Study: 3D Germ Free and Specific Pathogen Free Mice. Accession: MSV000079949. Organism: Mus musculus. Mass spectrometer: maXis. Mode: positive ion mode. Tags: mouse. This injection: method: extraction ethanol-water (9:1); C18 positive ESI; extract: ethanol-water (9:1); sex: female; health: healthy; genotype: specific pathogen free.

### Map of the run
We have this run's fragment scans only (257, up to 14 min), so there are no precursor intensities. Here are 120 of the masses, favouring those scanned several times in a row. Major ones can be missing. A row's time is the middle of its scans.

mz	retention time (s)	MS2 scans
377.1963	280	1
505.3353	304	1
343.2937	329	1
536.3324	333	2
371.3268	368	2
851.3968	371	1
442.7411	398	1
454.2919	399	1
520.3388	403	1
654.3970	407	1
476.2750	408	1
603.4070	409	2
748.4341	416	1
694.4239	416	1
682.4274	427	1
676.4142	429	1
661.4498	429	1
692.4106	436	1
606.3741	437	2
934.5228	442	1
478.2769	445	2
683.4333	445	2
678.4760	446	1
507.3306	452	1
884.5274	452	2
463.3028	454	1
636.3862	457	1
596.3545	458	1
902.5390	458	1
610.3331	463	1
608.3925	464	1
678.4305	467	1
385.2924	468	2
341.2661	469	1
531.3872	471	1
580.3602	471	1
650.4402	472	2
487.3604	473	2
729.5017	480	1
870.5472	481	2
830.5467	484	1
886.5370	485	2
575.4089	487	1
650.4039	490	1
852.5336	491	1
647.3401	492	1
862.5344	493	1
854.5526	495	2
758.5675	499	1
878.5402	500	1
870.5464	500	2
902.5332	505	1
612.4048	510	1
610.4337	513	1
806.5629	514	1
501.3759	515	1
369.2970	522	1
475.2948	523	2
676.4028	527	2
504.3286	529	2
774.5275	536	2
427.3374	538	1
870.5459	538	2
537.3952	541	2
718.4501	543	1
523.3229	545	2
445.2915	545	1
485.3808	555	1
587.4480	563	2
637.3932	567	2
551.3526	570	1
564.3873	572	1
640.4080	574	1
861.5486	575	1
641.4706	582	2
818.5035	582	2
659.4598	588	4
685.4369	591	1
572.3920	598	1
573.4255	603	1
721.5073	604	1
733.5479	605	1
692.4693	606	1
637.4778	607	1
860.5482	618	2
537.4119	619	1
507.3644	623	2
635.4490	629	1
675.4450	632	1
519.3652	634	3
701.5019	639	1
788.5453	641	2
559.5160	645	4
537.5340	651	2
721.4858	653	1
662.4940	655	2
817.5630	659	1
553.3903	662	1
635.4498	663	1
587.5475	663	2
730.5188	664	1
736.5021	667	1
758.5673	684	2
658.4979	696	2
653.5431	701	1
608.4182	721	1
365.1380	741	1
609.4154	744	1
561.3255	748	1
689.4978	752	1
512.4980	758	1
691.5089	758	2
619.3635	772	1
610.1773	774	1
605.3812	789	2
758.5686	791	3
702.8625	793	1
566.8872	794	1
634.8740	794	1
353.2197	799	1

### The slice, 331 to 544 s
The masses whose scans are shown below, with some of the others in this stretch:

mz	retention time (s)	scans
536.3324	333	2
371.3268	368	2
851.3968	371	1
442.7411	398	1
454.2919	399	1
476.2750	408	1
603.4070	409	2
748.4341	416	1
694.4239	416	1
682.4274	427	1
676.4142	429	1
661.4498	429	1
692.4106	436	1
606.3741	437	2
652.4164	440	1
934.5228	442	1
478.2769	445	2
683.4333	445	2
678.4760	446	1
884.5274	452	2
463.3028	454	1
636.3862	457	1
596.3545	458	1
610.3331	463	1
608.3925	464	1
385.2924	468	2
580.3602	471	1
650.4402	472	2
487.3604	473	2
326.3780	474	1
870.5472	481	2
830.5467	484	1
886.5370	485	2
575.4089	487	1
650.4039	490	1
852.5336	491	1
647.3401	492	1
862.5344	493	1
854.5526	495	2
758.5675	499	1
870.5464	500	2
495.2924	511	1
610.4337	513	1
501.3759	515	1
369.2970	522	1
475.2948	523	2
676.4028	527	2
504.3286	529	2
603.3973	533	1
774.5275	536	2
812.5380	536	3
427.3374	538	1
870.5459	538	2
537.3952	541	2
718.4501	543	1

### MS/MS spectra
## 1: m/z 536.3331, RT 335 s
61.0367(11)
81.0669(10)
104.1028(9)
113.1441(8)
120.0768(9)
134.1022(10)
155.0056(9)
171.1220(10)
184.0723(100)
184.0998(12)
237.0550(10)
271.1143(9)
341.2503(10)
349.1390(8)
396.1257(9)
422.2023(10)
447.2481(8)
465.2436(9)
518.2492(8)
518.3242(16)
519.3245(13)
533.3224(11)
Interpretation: Ion formula probably C26H51NO8P+.
Annotated peaks:
  518.3242 = C26H49NO7P+
  447.2481 = C22H40O7P+
  349.1390 = C15H26O7P+

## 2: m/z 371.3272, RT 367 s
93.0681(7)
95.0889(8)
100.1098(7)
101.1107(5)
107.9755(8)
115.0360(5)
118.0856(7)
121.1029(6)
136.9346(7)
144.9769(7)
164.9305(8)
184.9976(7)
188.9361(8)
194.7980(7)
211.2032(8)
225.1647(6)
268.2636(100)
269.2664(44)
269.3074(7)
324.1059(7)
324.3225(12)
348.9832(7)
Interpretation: Ion formula probably C21H43N2O3+.
Annotated peaks:
  268.2636 = C17H34NO+
  118.0856 = C5H12NO2+

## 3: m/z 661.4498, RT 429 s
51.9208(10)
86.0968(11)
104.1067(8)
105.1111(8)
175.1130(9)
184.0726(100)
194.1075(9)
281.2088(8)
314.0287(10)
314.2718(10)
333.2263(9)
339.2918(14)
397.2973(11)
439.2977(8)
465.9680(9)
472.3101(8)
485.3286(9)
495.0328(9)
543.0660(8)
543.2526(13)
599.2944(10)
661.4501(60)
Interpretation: By mass alone: 104.1067 C5H14NO+, 86.0968 C5H12N+. No confident formula. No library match.

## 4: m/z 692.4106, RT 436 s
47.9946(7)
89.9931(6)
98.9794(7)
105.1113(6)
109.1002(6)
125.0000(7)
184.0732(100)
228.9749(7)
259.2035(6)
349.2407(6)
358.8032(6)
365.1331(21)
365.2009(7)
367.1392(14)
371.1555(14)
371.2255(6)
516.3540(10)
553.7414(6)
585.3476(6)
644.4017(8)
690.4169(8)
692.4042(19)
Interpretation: Likely the lipid PC 26:3;O3 (C34H62NO11P, [M+H]+). A better scan would help confirm this.
Annotated peaks:
  516.3540 = C27H50NO8+
  367.1392 = C18H23O8+
  228.9749 = C4H6O9P+
  125.0000 = C2H6O4P+
  109.1002 = C8H13+

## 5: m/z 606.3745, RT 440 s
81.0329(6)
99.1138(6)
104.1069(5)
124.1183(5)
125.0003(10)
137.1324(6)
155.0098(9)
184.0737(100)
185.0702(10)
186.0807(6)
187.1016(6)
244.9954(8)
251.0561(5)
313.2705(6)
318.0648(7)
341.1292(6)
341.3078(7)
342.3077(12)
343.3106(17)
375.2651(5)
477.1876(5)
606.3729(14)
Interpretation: Ion formula probably C30H57NO9P+.
Annotated peaks:
  606.3729 = C30H57NO9P+ precursor
  375.2651 = C20H40O4P+
  251.0561 = C12H11O6+
  155.0098 = C3H8O5P+
  137.1324 = C10H17+
  125.0003 = C2H6O4P+
  104.1069 = C5H14NO+
  81.0329 = C5H5O+

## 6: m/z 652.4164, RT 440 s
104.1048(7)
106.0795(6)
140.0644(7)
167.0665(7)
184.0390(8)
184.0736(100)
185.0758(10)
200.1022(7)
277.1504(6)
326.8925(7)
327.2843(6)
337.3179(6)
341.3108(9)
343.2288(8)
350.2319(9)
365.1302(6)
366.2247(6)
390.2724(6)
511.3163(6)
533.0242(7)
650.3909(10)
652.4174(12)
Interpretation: A weak lead: PC 24:1;O2, C32H63NO10P, [M]+.
Annotated peaks:
  652.4174 = C32H63NO10P+ precursor
  350.2319 = C20H32NO4+
  184.0390 = C11H6NO2+

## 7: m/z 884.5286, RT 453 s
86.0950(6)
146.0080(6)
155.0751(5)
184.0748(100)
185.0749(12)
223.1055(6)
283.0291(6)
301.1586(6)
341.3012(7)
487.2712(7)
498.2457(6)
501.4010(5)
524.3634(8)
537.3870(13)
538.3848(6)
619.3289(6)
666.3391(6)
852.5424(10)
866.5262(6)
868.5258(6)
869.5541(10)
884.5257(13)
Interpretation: Ion formula probably C46H79NO13P+.
Annotated peaks:
  884.5257 = C46H79NO13P+ precursor
  666.3391 = C34H53NO10P+
  538.3848 = C27H57NO7P+
  498.2457 = C21H41NO10P+
  487.2712 = C28H39O7+
  301.1586 = C22H21O+

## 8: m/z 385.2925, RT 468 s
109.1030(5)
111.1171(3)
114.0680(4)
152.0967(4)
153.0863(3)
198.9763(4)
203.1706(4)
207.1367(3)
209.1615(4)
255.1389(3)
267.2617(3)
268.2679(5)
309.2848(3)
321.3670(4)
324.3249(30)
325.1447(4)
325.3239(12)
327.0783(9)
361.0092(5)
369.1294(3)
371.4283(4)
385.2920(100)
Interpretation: By mass alone: 111.1171 C8H15+. No confident formula. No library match.

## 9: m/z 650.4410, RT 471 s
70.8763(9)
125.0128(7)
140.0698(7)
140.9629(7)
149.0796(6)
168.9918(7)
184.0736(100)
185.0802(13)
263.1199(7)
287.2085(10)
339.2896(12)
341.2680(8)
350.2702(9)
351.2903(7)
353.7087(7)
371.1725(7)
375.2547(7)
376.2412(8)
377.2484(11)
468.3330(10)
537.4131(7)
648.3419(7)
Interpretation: C33H65NO9P+; most likely C33H64NO9P as [M+H]+. No structure assigned. A better scan would help confirm this.
Annotated peaks:
  537.4131 = C32H57O6+
  468.3330 = C26H46NO6+
  351.2903 = C22H39O3+
  350.2702 = C21H36NO3+
  341.2680 = C20H37O4+
  339.2896 = C21H39O3+
  185.0802 = C9H13O4+
  140.0698 = C7H10NO2+

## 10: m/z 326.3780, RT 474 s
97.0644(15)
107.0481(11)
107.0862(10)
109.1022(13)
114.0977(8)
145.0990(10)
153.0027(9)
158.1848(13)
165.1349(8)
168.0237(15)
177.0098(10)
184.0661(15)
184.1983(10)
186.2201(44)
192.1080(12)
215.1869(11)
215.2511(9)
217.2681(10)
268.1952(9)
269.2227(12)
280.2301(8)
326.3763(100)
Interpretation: Ion formula probably C22H48N+.

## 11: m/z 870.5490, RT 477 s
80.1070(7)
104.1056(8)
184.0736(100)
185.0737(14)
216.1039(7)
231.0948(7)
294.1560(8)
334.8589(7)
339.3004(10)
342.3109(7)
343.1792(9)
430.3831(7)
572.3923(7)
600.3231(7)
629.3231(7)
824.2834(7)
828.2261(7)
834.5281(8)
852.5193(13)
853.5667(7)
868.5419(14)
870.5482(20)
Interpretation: Ion formula probably C46H81NO12P+. Class: Glycerophospholipids.
Annotated peaks:
  852.5193 = C46H77O12P+•
  834.5281 = C46H77NO10P+
  294.1560 = C12H24NO7+

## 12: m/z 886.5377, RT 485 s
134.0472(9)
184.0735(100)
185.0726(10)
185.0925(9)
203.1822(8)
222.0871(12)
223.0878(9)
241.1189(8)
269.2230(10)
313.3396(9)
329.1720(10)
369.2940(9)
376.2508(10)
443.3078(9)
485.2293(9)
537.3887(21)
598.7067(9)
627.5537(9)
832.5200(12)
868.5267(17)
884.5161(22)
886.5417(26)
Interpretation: Ion formula probably C46H81NO13P+. A better scan would help confirm this.
Annotated peaks:
  886.5417 = C46H81NO13P+ precursor
  537.3887 = C28H58O7P+
  329.1720 = C13H30O7P+
  241.1189 = C9H22O5P+

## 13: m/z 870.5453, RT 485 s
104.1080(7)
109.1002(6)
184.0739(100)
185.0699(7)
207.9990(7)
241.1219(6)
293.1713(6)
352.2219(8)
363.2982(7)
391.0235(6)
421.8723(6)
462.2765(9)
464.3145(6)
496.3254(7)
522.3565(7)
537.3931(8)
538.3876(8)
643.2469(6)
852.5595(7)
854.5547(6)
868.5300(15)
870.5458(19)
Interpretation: Ion formula probably C46H81NO12P+.
Annotated peaks:
  870.5458 = C46H81NO12P+ precursor
  522.3565 = C26H53NO7P+
  496.3254 = C27H46NO7+
  241.1219 = C16H17O2+
  109.1002 = C8H13+

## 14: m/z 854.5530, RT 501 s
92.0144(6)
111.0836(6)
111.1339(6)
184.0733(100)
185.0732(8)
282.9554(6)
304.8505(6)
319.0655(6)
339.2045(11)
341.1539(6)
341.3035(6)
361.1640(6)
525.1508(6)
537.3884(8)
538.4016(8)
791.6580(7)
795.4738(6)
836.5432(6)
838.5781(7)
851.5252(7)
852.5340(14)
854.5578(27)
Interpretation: C46H81NO11P+; most likely C46H80NO11P as [M+H]+. No structure assigned.
Annotated peaks:
  854.5578 = C46H81NO11P+ precursor
  836.5432 = C46H79NO10P+
  538.4016 = C31H57NO4P+
  341.3035 = C21H41O3+
  341.1539 = C24H21O2+
  339.2045 = C18H29NO5+•

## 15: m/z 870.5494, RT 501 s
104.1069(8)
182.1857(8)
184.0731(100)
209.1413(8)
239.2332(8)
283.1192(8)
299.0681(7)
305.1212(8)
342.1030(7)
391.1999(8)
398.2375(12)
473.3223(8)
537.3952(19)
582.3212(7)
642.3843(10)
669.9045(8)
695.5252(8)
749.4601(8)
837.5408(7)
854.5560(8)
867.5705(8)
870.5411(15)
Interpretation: Ion formula probably C46H81NO12P+. Class: Glycerophospholipids.
Annotated peaks:
  870.5411 = C46H81NO12P+ precursor
  749.4601 = C38H70O12P+
  582.3212 = C30H49NO8P+
  537.3952 = C35H53O4+
  398.2375 = C17H36NO9+
  305.1212 = C13H21O8+
  299.0681 = C13H16O6P+
  283.1192 = C14H19O6+
  104.1069 = C5H14NO+

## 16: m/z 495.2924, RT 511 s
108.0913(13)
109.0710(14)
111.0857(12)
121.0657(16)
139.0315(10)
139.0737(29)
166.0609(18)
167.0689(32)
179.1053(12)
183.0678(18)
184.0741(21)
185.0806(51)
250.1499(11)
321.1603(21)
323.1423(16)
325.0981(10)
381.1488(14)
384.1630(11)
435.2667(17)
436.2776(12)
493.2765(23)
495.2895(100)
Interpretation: By mass alone: 121.0657 C8H9O+. No confident formula. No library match.

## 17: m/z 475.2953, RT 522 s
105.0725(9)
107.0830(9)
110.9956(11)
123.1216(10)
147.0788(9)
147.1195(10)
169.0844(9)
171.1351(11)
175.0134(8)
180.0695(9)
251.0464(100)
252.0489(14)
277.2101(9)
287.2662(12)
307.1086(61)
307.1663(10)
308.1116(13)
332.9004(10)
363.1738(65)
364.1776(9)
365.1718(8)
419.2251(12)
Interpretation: Ion formula probably C28H44O4P+.
Ranked candidates for C28H43O4P [M+H]+:
  20% CC(C)(C)CC(C)(C)c1ccc(OP(=O)(O)Oc2ccc(C(C)(C)CC(C)(C)C)cc2)cc1
  16% bis(4-tert-butylphenyl) 2-ethylhexyl phosphate, CCCCC(CC)COP(=O)(Oc1ccc(C(C)(C)C)cc1)Oc1ccc(C(C)(C)C)cc1
  3% bis(2,4-ditert-butylphenyl) hydrogen phosphate, CC(C)(C)c1ccc(OP(=O)(O)Oc2ccc(C(C)(C)C)cc2C(C)(C)C)c(C(C)(C)C)c1
  61% other
Annotated peaks:
  363.1738 = C20H28O4P+
  307.1086 = C16H20O4P+
  251.0464 = C12H12O4P+

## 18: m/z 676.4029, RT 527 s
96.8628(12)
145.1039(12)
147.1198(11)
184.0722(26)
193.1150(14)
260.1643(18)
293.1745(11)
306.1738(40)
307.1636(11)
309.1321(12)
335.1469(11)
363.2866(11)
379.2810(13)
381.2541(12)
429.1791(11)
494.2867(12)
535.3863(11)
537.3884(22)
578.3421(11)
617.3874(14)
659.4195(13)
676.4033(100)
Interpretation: Mass differences fit C2H8NO4P to 535.3863. No confident formula. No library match.

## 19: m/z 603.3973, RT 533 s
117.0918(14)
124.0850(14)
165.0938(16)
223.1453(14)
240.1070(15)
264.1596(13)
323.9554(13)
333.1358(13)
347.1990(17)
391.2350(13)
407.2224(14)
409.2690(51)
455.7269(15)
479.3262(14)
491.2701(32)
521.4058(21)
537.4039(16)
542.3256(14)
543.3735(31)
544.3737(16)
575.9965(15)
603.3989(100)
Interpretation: By mass alone: 117.0918 C6H13O2+. No confident formula. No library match.

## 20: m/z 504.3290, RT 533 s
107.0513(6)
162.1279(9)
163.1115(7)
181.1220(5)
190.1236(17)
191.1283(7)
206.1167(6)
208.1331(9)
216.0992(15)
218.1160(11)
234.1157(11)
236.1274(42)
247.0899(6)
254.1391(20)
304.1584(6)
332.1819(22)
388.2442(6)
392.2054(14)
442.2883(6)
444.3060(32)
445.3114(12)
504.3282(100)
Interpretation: Ion formula probably C27H47NNaO6+.
Annotated peaks:
  504.3282 = C27H47NNaO6+ precursor
  444.3060 = C25H43NNaO4+
  392.2054 = C19H31NNaO6+
  388.2442 = C21H35NNaO4+
  332.1819 = C17H27NNaO4+
  254.1391 = C13H20NO4+
  236.1274 = C13H18NO3+
  218.1160 = C11H17NNaO2+
  216.0992 = C11H15NNaO2+
  208.1331 = C12H18NO2+
  206.1167 = C12H16NO2+
  190.1236 = C12H16NO+
  181.1220 = C11H17O2+
  163.1115 = C11H15O+
  162.1279 = C11H16N+

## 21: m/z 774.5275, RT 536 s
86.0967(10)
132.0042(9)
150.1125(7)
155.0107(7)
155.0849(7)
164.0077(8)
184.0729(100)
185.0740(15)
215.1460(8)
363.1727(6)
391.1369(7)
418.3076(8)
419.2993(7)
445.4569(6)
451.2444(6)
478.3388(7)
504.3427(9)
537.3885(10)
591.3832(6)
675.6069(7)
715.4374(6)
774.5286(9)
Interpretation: Likely the lipid PS 35:2 (C41H76NO10P, [M+H]+).
Annotated peaks:
  774.5286 = C41H77NO10P+ precursor
  537.3885 = C28H58O7P+
  504.3427 = C26H51NO6P+
  451.2444 = C21H40O8P+
  419.2993 = C22H43O7+
  418.3076 = C22H45NO4P+
  155.0849 = C12H11+
  155.0107 = C3H8O5P+
  150.1125 = C6H16NO3+
  86.0967 = C5H12N+

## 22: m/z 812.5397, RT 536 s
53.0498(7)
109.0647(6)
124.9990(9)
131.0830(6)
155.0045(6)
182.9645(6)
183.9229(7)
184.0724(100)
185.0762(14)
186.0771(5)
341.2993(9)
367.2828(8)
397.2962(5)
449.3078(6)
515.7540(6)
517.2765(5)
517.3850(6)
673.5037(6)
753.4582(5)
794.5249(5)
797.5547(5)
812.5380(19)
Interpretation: Likely the lipid PC 36:5;O2 (C44H78NO10P, [M+H]+).
Annotated peaks:
  812.5380 = C44H79NO10P+ precursor
  397.2962 = C23H41O5+
  367.2828 = C22H39O4+
  124.9990 = C2H6O4P+
  109.0647 = C7H9O+

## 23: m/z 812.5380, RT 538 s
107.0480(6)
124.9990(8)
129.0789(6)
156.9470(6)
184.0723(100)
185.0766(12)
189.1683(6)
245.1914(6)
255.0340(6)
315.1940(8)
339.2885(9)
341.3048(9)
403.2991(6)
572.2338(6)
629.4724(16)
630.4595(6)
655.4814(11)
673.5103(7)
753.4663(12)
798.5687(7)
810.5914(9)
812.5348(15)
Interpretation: Ion formula probably C44H79NO10P+. A better scan would help confirm this.
Annotated peaks:
  812.5348 = C44H79NO10P+ precursor
  753.4663 = C41H70O10P+
  341.3048 = C21H41O3+
  339.2885 = C21H39O3+
  245.1914 = C17H25O+
  124.9990 = C2H6O4P+

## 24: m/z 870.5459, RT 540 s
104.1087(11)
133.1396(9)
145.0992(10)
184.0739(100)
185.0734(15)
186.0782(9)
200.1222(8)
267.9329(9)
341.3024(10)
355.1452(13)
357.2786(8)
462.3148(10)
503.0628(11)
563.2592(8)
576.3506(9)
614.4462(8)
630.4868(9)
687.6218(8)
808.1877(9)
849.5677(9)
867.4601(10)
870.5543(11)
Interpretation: Ion formula probably C46H81NO12P+.
Annotated peaks:
  870.5543 = C46H81NO12P+ precursor
  630.4868 = C35H69NO6P+
  563.2592 = C26H44O11P+
  357.2786 = C24H37O2+
  355.1452 = C21H24O3P+

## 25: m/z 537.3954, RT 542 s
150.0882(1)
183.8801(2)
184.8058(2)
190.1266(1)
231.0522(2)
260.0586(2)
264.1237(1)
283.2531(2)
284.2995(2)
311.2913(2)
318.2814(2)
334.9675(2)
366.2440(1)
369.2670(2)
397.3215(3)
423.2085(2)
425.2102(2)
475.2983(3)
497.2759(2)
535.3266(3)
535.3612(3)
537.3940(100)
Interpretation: Ion formula probably C35H53O4+. A better scan would help confirm this.

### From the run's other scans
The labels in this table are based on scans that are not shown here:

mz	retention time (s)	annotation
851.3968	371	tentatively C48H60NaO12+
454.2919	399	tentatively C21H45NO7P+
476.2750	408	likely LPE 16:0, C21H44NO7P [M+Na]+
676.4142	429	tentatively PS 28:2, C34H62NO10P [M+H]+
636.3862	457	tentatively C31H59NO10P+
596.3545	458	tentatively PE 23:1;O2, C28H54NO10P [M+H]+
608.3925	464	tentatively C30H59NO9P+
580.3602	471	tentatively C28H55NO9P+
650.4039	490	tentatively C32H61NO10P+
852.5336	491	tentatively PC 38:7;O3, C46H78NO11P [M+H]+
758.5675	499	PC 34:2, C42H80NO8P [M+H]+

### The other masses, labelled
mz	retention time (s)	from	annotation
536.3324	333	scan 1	tentatively C26H51NO8P+
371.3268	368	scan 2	tentatively C21H43N2O3+
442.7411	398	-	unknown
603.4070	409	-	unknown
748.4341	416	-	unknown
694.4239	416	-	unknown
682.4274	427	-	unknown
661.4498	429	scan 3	unknown
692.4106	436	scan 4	likely PC 26:3;O3, C34H62NO11P [M+H]+
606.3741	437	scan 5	tentatively C30H57NO9P+
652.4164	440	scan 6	tentatively PC 24:1;O2, C32H63NO10P [M]+
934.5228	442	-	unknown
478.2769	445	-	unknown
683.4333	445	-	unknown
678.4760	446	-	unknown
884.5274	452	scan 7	tentatively C46H79NO13P+
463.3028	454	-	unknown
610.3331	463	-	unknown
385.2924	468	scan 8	unknown
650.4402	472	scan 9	probably C33H64NO9P [M+H]+
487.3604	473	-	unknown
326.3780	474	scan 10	tentatively C22H48N+
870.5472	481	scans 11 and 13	tentatively C46H81NO12P+
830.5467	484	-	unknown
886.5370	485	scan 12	tentatively C46H81NO13P+
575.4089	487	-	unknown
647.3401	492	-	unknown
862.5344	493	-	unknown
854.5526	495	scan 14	probably C46H80NO11P [M+H]+
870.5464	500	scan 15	tentatively C46H81NO12P+
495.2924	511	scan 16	unknown
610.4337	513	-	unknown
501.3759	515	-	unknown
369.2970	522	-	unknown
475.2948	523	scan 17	tentatively C28H44O4P+
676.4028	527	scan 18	unknown
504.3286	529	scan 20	tentatively C27H47NNaO6+
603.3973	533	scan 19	unknown
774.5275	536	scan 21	likely PS 35:2, C41H76NO10P [M+H]+
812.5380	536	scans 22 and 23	likely PC 36:5;O2, C44H78NO10P [M+H]+
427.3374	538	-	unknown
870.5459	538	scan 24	tentatively C46H81NO12P+
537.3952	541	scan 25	tentatively C35H53O4+
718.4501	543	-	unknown